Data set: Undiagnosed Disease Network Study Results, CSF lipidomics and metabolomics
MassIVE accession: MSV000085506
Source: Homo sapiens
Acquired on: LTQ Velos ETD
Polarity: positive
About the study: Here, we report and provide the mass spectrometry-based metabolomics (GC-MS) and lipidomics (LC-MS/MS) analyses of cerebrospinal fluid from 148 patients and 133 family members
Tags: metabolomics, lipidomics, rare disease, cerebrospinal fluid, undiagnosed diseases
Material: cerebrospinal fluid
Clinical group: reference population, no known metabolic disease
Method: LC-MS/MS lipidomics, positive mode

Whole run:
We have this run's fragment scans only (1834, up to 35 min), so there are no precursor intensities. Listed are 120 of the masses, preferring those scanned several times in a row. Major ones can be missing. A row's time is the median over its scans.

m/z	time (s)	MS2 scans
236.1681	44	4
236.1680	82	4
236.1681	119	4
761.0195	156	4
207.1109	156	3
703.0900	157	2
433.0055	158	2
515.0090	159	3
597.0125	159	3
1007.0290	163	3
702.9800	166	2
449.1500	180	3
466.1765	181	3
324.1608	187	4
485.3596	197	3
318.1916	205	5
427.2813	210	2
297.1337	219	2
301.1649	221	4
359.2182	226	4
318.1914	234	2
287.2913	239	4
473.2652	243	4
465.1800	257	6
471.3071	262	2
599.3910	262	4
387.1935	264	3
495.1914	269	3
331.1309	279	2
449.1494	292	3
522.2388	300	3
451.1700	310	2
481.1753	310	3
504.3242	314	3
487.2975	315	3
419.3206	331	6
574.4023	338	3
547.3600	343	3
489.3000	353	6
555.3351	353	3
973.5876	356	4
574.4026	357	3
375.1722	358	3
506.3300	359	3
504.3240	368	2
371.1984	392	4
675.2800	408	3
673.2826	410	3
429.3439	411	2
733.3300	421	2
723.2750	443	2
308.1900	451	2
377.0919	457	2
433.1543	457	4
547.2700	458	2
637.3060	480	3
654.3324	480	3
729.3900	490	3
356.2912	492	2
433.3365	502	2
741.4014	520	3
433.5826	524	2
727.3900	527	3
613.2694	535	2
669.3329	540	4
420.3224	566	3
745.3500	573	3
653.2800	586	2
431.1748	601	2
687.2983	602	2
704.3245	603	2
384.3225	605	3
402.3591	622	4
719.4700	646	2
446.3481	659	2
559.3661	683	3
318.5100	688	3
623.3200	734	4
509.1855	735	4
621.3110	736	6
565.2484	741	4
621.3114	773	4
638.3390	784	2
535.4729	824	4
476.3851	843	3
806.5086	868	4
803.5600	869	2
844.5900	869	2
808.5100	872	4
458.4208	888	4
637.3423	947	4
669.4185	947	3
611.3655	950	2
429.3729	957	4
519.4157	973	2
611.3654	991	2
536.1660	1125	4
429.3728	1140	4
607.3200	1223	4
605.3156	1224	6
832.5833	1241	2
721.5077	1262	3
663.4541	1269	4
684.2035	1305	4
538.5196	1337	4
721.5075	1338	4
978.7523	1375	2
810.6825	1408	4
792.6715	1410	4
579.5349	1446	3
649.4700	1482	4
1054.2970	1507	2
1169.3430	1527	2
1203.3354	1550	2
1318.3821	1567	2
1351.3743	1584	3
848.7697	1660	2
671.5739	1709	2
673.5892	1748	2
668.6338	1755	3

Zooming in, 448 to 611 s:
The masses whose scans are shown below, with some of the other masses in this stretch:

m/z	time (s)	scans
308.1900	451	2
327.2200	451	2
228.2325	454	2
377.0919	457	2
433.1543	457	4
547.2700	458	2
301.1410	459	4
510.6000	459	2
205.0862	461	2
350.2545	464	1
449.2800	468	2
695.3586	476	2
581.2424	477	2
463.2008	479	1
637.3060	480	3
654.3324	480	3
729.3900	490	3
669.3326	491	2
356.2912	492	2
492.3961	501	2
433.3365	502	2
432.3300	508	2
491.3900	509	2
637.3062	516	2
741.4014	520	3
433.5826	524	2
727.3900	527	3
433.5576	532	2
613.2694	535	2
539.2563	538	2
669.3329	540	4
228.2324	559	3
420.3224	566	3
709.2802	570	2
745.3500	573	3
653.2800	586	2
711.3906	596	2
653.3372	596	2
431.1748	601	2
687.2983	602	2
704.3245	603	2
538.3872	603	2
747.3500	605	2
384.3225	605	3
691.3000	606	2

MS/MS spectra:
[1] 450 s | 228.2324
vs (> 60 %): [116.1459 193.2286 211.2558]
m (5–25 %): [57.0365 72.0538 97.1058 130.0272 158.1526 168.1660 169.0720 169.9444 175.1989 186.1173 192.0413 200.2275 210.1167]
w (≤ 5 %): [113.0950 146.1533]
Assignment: Best ion formula, uncertain: C14H30NO+.

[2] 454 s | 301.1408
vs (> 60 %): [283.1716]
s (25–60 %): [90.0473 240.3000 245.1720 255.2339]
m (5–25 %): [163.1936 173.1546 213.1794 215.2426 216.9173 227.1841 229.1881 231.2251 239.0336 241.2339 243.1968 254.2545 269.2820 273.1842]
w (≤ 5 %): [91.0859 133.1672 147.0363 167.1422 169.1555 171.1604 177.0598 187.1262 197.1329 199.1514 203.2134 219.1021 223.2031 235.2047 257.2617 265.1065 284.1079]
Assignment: The ion is C16H22NaO4+. Another ion of the same compound would help confirm this.

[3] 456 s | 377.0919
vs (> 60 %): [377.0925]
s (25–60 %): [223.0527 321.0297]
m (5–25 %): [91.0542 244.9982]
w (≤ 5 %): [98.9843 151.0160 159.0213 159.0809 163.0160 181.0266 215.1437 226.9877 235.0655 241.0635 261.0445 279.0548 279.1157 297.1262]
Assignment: Likely metal adduct ion. Estimated probability 0.66.

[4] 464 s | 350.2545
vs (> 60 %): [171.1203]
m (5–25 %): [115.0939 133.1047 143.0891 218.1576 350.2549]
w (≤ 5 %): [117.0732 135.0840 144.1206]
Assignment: Formula candidates: C18H40NOS2+, score 0.15.

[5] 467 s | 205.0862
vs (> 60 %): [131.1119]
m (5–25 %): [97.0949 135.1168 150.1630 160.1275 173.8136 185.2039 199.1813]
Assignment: Best ion formula, uncertain: C12H13O3+. This scan alone may not settle the call.

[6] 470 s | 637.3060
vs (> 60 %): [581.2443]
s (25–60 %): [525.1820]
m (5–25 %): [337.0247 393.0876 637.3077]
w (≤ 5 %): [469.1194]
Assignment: Best ion formula, uncertain: C33H51O8P2+. Another ion of the same compound would help confirm this. Estimated probability 0.71.
Peak formulas, by exact mass: 337.0247 C11H15O8P2+; 393.0876 C15H23O8P2+; 469.1194 C21H27O8P2+; 525.1820 C25H35O8P2+; 581.2443 C29H43O8P2+ (loss of C4H8); 637.3077 precursor

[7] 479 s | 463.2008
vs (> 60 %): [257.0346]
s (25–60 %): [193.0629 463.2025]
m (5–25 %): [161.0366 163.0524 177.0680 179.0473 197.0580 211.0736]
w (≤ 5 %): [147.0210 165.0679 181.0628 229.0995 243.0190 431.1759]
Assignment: Formula candidates: C21H37O7P2+, score 0.23.

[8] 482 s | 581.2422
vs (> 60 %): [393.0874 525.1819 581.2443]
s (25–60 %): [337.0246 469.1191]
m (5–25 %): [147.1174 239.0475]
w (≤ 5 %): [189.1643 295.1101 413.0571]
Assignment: Neutral losses: C4H8 to 525.1819. By mass alone: 147.1174 C11H15+. Formula candidates: C23H42NaO15+, score 0.31; C29H43O8P2+, score 0.15.

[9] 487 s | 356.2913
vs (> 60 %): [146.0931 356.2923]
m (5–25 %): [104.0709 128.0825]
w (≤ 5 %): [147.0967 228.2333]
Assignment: Likely formula C19H37N3O3 ([M+H]+, ion C19H38N3O3+). Estimated probability 0.98.
Structure candidates for C19H37N3O3 [M+H]+, most likely first: CCCCCCCCCCCCCC(=O)NC(=N)N(C)CC(=O)OC (in silico): 0.15; none of these: 0.85
Peak formulas, by exact mass: 104.0709 C4H10NO2+; 128.0825 C5H10N3O+; 146.0931 C5H12N3O2+; 228.2333 C14H30NO+; 356.2923 precursor

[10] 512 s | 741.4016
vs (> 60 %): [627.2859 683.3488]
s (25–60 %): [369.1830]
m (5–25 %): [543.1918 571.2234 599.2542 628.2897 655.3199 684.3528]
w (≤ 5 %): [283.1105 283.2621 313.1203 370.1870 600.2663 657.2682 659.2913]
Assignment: Ion C39H50FN10O4+; neutral C39H49FN10O4, RDBE 20; structure open.
Peak formulas, by exact mass: 543.1918 C27H24FN8O4+; 571.2234 C29H28FN8O4+; 599.2542 C31H32FN8O4+; 627.2859 C33H36FN8O4+; 683.3488 C37H44FN8O4+ (loss of C2H6N2)

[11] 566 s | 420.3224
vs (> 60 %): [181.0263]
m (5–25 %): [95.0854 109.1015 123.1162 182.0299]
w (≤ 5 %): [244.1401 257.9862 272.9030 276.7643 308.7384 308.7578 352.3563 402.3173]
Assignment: The ion is C24H42N3O3+. Another ion of the same compound would help confirm this.

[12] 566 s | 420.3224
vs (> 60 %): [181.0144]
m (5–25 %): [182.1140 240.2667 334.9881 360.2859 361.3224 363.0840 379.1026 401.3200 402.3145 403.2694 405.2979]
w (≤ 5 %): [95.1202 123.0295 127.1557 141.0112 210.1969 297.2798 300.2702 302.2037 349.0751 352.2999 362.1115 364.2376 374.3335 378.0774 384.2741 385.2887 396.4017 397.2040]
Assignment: The ion is C24H42N3O3+. Another ion of the same compound would help confirm this.

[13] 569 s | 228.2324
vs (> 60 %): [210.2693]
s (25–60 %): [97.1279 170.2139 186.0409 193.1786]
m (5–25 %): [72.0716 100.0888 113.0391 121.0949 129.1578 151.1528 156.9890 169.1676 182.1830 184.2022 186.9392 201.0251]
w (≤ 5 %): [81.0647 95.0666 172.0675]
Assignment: The ion is C14H30NO+. This scan alone may not settle the call.

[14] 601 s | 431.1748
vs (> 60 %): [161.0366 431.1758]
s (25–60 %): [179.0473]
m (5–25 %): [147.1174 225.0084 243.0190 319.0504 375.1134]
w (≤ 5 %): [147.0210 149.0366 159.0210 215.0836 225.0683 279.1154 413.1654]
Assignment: Best ion formula, uncertain: C20H33O6P2+. Estimated probability 0.52.
Structure candidates for C20H32O6P2 [M+H]+, most likely first: COP1OCC2(CO1)COP(Oc1ccc(C(C)(C)C)cc1C(C)(C)C)OC2 (in silico): 0.18; none of these: 0.82
Peak formulas, by exact mass: 147.1174 C11H15+; 161.0366 C6H10O3P+; 225.0084 C6H11O5P2+; 243.0190 C6H13O6P2+; 319.0504 C12H17O6P2+; 375.1134 C16H25O6P2+ (loss of C4H8); 431.1758 precursor

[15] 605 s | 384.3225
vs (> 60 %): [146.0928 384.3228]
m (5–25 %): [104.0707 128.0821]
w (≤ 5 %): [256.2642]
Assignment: Likely formula C21H41N3O3 ([M+H]+, ion C21H42N3O3+). Estimated probability 0.91. Class: Carboxylic acids and derivatives.
Structure candidates for C21H41N3O3 [M+H]+, most likely first: CCCCCCCCCCCCCCCC(=O)NC(=N)N(C)CC(=O)OC (in silico): 0.15; none of these: 0.85
Peak formulas, by exact mass: 104.0707 C4H10NO2+; 128.0821 C5H10N3O+; 146.0928 C5H12N3O2+; 384.3228 precursor

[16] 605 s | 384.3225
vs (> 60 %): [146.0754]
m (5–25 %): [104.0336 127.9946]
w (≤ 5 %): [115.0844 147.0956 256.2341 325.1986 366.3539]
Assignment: The ion is C21H42N3O3+. This scan alone may not settle the call.

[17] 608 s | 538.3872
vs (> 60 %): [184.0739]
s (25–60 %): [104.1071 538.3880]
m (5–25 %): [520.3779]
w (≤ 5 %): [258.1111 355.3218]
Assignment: [M+H]+ of LPC 19:0, C27H56NO7P (rule-based lipid annotation).
Peak formulas, by exact mass: 104.1071 C5H14NO+; 184.0739 C5H15NO4P+; 520.3779 C27H55NO6P+ (loss of H2O); 538.3880 precursor

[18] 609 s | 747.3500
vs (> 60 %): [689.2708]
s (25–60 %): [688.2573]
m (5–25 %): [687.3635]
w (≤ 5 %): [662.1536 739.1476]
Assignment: Formula candidates: C41H51N2O11+, score 0.10.

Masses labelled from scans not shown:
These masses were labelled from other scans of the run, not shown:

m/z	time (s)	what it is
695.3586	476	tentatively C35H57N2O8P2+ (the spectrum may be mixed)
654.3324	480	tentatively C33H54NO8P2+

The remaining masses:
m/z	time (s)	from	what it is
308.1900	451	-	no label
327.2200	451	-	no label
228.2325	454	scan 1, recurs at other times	tentatively C14H30NO+ (perhaps background, or a peak's tail)
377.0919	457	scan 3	probably a metal adduct ion
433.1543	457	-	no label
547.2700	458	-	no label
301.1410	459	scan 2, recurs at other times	probably C16H22NaO4+ (perhaps background, or a peak's tail)
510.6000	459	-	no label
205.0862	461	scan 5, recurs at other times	tentatively C12H13O3+ (perhaps background, or a peak's tail)
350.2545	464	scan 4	no label
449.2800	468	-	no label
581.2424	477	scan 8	no label
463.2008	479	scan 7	no label
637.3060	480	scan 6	tentatively C33H51O8P2+
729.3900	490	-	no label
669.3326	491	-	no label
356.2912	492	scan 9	probably C19H37N3O3 [M+H]+
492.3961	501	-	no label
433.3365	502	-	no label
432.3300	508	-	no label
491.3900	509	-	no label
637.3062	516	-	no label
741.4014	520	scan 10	C39H50FN10O4+
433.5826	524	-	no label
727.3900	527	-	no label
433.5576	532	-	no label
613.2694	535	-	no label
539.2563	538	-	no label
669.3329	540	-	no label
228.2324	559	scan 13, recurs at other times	probably C14H30NO+ (perhaps background, or a peak's tail)
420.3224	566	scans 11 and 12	probably C24H42N3O3+
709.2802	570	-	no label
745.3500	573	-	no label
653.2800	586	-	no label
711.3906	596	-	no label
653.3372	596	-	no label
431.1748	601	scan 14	tentatively C20H33O6P2+
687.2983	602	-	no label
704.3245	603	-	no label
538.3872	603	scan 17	LPC 19:0, C27H56NO7P [M+H]+
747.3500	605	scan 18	no label
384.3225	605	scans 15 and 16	probably C21H41N3O3 [M+H]+
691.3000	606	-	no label